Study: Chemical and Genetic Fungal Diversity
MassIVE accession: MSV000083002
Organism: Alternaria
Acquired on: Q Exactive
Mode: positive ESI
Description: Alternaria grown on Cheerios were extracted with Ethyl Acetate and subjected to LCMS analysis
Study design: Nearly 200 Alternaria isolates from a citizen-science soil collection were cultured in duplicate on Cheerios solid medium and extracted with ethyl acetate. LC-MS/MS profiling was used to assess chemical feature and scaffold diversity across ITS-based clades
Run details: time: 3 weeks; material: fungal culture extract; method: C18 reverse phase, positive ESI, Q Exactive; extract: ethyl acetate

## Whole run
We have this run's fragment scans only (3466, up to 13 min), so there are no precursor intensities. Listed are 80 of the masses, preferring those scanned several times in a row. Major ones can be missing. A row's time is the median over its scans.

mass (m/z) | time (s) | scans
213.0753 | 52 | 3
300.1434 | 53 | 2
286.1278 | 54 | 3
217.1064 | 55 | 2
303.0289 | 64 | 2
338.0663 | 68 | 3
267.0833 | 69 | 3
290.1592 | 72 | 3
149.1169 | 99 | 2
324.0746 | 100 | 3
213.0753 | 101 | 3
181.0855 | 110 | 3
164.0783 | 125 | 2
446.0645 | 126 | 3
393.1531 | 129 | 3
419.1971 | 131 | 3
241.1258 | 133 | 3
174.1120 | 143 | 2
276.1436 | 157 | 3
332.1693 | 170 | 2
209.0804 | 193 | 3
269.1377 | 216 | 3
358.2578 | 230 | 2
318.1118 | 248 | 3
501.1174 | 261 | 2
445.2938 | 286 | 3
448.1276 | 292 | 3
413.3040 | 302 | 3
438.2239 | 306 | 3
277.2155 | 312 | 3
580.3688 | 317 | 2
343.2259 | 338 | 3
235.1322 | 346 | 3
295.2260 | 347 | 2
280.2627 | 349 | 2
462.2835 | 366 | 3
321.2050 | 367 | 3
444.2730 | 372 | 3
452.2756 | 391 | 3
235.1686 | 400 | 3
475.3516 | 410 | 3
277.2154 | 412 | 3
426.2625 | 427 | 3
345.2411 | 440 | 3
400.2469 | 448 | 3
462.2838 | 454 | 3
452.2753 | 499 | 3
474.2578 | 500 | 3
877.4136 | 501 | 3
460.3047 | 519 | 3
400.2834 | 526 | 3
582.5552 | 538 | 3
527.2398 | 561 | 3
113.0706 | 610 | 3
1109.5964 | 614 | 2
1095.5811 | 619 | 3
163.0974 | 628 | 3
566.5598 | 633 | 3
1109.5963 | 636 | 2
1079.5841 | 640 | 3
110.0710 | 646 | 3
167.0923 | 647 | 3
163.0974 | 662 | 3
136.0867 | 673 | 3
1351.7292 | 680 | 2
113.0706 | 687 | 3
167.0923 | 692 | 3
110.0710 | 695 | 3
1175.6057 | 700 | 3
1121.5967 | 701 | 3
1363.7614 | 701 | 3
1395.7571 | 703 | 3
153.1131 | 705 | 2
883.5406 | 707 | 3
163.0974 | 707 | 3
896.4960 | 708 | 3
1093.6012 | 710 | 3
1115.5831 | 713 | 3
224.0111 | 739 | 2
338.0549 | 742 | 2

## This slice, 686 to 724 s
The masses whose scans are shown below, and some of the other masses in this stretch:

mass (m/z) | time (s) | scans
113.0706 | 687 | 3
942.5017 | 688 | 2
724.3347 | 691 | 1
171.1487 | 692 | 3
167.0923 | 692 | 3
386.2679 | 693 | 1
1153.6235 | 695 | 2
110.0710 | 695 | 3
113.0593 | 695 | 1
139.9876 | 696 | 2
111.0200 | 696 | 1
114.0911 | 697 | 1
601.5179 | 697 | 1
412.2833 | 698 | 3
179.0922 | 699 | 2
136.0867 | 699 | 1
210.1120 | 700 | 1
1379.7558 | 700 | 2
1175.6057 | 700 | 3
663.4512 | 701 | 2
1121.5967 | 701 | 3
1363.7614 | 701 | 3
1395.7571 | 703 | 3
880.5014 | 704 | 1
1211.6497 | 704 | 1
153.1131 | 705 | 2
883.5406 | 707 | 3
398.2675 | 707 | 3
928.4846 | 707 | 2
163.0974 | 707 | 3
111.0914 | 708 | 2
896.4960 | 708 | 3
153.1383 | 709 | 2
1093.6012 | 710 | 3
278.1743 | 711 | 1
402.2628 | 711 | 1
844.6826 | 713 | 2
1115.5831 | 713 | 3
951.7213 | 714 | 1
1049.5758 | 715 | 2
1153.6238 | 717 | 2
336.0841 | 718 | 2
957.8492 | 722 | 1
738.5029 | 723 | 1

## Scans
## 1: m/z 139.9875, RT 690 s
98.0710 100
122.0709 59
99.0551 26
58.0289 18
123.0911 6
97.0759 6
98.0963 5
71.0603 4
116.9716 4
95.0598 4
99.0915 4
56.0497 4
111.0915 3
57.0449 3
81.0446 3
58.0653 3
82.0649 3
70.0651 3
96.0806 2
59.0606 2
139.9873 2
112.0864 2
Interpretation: Unknown.

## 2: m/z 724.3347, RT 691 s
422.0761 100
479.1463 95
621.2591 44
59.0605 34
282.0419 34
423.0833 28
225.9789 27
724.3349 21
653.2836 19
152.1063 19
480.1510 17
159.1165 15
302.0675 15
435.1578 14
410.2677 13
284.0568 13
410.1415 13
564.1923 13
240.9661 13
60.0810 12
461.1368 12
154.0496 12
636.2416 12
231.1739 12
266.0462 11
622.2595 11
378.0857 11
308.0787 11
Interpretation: Small ions: 159.1165 C12H15+, 154.0496 C7H8NO3+, 152.1063 C9H14NO+, 60.0810 C3H10N+, 59.0605 C2H7N2+.

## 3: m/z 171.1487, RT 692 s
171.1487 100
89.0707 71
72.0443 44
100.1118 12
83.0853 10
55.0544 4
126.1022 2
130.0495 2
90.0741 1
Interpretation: Likely formula C9H18N2O ([M+H]+, ion C9H19N2O+).
Fragment ions: 171.1487 C9H19N2O+ (precursor); 100.1118 C6H14N+ (C3H5NO lost); 89.0707 C3H9N2O+ (C6H10 lost); 83.0853 C6H11+ (C3H8N2O lost); 72.0443 C3H6NO+ (C6H13N lost); 55.0544 C4H7+
Ranked candidates for C9H18N2O [M+H]+: 3-Cyclohexyl-1,1-dimethylurea, CN(C)C(=O)NC1CCCCC1 28%; something else 72%

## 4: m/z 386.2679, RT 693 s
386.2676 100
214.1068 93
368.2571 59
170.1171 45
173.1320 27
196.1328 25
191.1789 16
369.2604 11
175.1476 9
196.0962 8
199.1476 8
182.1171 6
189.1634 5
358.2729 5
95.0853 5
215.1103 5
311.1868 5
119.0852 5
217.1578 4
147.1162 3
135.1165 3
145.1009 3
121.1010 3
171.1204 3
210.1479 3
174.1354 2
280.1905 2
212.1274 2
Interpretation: Likely formula C24H35NO3 ([M+H]+, ion C24H36NO3+).
Fragment ions: 386.2676 C24H36NO3+ (precursor); 368.2571 C24H34NO2+ (H2O lost); 358.2729 C23H36NO2+ (CO lost); 217.1578 C15H21O+; 199.1476 C15H19+; 196.1328 C11H18NO2+; 196.0962 C10H14NO3+; 191.1789 C14H23+; 189.1634 C14H21+; 182.1171 C10H16NO2+; 175.1476 C13H19+; 173.1320 C13H17+; 170.1171 C9H16NO2+; 119.0852 C9H11+; 95.0853 C7H11+

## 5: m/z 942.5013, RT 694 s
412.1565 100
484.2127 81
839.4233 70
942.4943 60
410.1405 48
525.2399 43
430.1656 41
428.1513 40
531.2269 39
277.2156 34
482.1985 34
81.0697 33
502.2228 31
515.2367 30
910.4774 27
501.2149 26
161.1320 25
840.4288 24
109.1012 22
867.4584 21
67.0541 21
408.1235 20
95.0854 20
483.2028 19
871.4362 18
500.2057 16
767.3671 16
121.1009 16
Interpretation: Mass differences fit CH4O to 910.4774. Small ions: 161.1320 C12H17+, 121.1009 C9H13+, 109.1012 C8H13+, 95.0854 C7H11+, 81.0697 C6H9+, 67.0541 C5H7+.

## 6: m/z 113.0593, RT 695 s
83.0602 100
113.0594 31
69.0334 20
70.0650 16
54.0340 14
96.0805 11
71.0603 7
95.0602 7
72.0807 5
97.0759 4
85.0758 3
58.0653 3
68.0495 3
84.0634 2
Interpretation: Small ions: 83.0602 C4H7N2+, 71.0603 C3H7N2+, 69.0334 C4H5O+, 54.0340 C3H4N+.

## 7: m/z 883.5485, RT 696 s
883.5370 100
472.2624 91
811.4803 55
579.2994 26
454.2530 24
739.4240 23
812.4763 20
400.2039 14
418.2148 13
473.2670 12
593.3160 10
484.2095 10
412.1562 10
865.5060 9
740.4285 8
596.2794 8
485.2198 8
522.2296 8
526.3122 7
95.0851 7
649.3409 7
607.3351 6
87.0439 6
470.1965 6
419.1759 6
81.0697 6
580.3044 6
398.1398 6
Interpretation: Small ions: 95.0851 C7H11+, 87.0439 C4H7O2+, 81.0697 C6H9+.

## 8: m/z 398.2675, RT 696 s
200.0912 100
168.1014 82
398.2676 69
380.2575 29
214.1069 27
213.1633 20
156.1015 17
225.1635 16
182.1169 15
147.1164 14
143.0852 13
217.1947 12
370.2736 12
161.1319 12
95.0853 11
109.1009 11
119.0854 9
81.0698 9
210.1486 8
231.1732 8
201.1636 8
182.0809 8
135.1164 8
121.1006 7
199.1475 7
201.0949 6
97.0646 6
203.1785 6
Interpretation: Best ion formula, uncertain: C25H36NO3+.
Fragment ions: 398.2676 C25H36NO3+ (precursor); 380.2575 C25H34NO2+ (H2O lost); 370.2736 C24H36NO2+ (CO lost); 231.1732 C16H23O+; 225.1635 C17H21+; 217.1947 C16H25+; 213.1633 C16H21+; 210.1486 C12H20NO2+; 203.1785 C15H23+; 201.1636 C15H21+; 199.1475 C15H19+; 182.1169 C10H16NO2+; 182.0809 C9H12NO3+; 168.1014 C9H14NO2+; 161.1319 C12H17+; 156.1015 C8H14NO2+; 147.1164 C11H15+; 143.0852 C11H11+; 135.1164 C10H15+; 121.1006 C9H13+; 119.0854 C9H11+; 109.1009 C8H13+; 97.0646 C6H9O+; 95.0853 C7H11+; 81.0698 C6H9+
Ranked candidates: CC1CC(C)C2C(C=CC(C3(C)OC3C)C2C(=O)C2=C(O)C(C(C)C)N(C)C2=O)C1 as [M+H-H2O]+ 14%; CC=C(C)C1C(C)=CC2C=CCC(C)C2C1C(O)=C1C(=O)C(C(C)C)N(C)C1=O as [M+H]+ (in silico) 4%; something else 82%

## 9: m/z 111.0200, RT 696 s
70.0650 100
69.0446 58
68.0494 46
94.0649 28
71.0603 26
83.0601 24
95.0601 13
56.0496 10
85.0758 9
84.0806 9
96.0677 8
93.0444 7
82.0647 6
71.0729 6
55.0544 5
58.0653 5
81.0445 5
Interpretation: No annotation.

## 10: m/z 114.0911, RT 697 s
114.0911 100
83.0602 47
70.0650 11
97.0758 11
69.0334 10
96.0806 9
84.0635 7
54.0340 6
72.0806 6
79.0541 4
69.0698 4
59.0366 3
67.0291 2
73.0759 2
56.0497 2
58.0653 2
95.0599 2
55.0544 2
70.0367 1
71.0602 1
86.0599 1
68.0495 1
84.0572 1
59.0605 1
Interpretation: Likely formula C6H11NO ([M+H]+, ion C6H12NO+).

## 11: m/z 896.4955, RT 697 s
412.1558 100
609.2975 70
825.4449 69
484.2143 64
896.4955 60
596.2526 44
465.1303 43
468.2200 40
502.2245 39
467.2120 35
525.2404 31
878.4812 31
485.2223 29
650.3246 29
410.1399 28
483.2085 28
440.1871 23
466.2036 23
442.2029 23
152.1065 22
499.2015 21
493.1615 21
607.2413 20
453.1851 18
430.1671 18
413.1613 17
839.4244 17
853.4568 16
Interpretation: Small ions: 152.1065 C9H14NO+.

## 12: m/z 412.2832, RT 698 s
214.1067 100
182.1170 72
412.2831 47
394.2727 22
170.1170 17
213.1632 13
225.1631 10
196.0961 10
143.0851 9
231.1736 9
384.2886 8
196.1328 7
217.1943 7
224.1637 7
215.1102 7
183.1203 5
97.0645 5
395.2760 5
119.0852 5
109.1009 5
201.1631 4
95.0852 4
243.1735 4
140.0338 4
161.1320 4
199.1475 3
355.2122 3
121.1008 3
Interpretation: Ion formula C26H38NO3+; adduct and structure open. Class: Prenol lipids.
Fragment ions: 412.2831 C26H38NO3+ (precursor); 394.2727 C26H36NO2+ (H2O lost); 384.2886 C25H38NO2+ (CO lost); 243.1735 C17H23O+; 231.1736 C16H23O+; 225.1631 C17H21+; 224.1637 C13H22NO2+; 217.1943 C16H25+; 213.1632 C16H21+; 201.1631 C15H21+; 196.1328 C11H18NO2+; 196.0961 C10H14NO3+; 182.1170 C10H16NO2+; 170.1170 C9H16NO2+; 143.0851 C11H11+; 119.0852 C9H11+; 109.1009 C8H13+; 97.0645 C6H9O+; 95.0852 C7H11+

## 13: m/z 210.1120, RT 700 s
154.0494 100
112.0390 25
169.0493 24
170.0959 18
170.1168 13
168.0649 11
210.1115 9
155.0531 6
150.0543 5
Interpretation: Likely formula C11H15NO3 ([M+H]+, ion C11H16NO3+).
Fragment ions: 210.1115 C11H16NO3+ (precursor); 168.0649 C8H10NO3+ (C3H6 lost); 154.0494 C7H8NO3+ (C4H8 lost); 150.0543 C8H8NO2+ (C3H8O lost); 112.0390 C5H6NO2+ (C6H10O lost)

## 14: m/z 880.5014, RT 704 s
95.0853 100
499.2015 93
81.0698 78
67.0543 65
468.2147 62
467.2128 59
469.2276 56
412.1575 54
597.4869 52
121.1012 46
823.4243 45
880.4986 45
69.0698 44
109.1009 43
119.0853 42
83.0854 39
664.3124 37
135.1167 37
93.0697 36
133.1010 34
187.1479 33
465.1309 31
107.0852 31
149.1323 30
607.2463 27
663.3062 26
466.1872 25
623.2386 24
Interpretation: Best ion formula, uncertain: C46H74NO15+.
Fragment ions: 880.4986 C46H74NO15+ (precursor); 663.3062 C30H49NO15+•; 607.2463 C26H41NO15+•; 597.4869 C39H65O4+; 499.2015 C20H35O14+; 469.2276 C20H37O12+; 468.2147 C30H30NO4+; 467.2128 C20H35O12+; 465.1309 C29H21O6+; 187.1479 C14H19+; 149.1323 C11H17+; 135.1167 C10H15+; 133.1010 C10H13+; 121.1012 C9H13+; 119.0853 C9H11+; 109.1009 C8H13+; 107.0852 C8H11+; 95.0853 C7H11+; 93.0697 C7H9+; 83.0854 C6H11+; 81.0698 C6H9+; 69.0698 C5H9+; 67.0543 C5H7+

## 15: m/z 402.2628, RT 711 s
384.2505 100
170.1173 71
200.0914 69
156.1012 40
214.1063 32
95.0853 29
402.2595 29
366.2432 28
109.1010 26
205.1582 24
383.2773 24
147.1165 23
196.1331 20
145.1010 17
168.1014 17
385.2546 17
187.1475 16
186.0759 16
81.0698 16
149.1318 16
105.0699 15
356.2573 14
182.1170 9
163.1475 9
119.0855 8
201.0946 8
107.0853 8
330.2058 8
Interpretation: Likely formula C24H35NO4 ([M+H]+, ion C24H36NO4+).
Fragment ions: 402.2595 C24H36NO4+ (precursor); 356.2573 C23H34NO2+ (CH2O2 lost); 330.2058 C20H28NO3+ (C4H8O lost); 214.1063 C10H16NO4+; 205.1582 C14H21O+; 200.0914 C9H14NO4+; 196.1331 C11H18NO2+; 187.1475 C14H19+; 186.0759 C8H12NO4+; 182.1170 C10H16NO2+; 170.1173 C9H16NO2+; 168.1014 C9H14NO2+; 163.1475 C12H19+; 156.1012 C8H14NO2+; 149.1318 C11H17+; 147.1165 C11H15+; 145.1010 C11H13+; 119.0855 C9H11+; 109.1010 C8H13+; 107.0853 C8H11+; 105.0699 C8H9+; 95.0853 C7H11+; 81.0698 C6H9+
Ranked candidates for C24H35NO4 [M+H]+: CC1=CC2CCCC(C)C2C(C(O)=C2C(=O)C(C(C)C)N(C)C2=O)C1C1OC1C 11%; CC(C)C1C(=O)C(=C(O)C2C3C(C)CCCC3C=CC2C2(C)OC2C)C(=O)N1C (in silico) 3%; something else 86%

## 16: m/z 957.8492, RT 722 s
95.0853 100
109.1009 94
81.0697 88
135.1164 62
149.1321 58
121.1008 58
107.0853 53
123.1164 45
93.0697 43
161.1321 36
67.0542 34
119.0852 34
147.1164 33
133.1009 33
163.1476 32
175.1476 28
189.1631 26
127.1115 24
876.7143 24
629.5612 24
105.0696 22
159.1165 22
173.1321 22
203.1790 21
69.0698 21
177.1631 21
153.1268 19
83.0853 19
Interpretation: Small ions: 173.1321 C13H17+, 163.1476 C12H19+, 161.1321 C12H17+, 159.1165 C12H15+, 153.1268 C10H17O+, 149.1321 C11H17+, 147.1164 C11H15+, 135.1164 C10H15+, 133.1009 C10H13+, 127.1115 C8H15O+, 123.1164 C9H15+, 121.1008 C9H13+, 119.0852 C9H11+, 109.1009 C8H13+, 107.0853 C8H11+, 105.0696 C8H9+, 95.0853 C7H11+, 93.0697 C7H9+, 83.0853 C6H11+, 81.0697 C6H9+, 69.0698 C5H9+, 67.0542 C5H7+.

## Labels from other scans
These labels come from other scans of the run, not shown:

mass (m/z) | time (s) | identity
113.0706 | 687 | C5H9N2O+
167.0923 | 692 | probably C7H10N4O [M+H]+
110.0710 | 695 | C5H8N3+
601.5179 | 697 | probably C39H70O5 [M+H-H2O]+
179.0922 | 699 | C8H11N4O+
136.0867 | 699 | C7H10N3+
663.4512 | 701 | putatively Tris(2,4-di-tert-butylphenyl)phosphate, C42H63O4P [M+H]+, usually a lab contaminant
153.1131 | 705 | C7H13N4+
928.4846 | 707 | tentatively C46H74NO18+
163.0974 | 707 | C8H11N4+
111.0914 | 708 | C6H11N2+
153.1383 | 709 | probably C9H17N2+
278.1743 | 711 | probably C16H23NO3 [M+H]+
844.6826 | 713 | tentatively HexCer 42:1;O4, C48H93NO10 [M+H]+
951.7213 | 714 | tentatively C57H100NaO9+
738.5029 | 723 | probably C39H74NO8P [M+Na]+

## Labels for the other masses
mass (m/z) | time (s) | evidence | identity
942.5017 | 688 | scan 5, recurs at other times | not assigned (perhaps background, or a peak's tail)
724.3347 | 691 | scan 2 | not assigned
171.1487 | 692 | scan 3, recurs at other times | probably C9H18N2O [M+H]+ (perhaps background, or a peak's tail)
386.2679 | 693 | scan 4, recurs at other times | probably C24H35NO3 [M+H]+ (perhaps background, or a peak's tail)
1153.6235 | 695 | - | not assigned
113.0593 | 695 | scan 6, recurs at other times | not assigned (perhaps background, or a peak's tail)
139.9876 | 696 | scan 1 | not assigned
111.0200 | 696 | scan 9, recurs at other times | not assigned (perhaps background, or a peak's tail)
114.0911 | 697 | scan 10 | probably C6H11NO [M+H]+
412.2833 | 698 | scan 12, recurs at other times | C26H38NO3+ (perhaps background, or a peak's tail)
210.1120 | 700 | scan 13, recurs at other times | probably C11H15NO3 [M+H]+ (perhaps background, or a peak's tail)
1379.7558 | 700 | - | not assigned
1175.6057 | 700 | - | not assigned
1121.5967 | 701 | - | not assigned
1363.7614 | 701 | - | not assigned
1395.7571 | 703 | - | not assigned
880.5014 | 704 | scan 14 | tentatively C46H74NO15+
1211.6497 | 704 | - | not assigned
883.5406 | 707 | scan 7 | not assigned
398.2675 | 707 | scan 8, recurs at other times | tentatively C25H36NO3+ (perhaps background, or a peak's tail)
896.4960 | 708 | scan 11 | not assigned
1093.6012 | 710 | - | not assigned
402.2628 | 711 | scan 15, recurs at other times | probably C24H35NO4 [M+H]+ (perhaps background, or a peak's tail)
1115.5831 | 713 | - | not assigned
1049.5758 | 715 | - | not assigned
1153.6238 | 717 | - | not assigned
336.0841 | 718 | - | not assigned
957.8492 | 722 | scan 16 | not assigned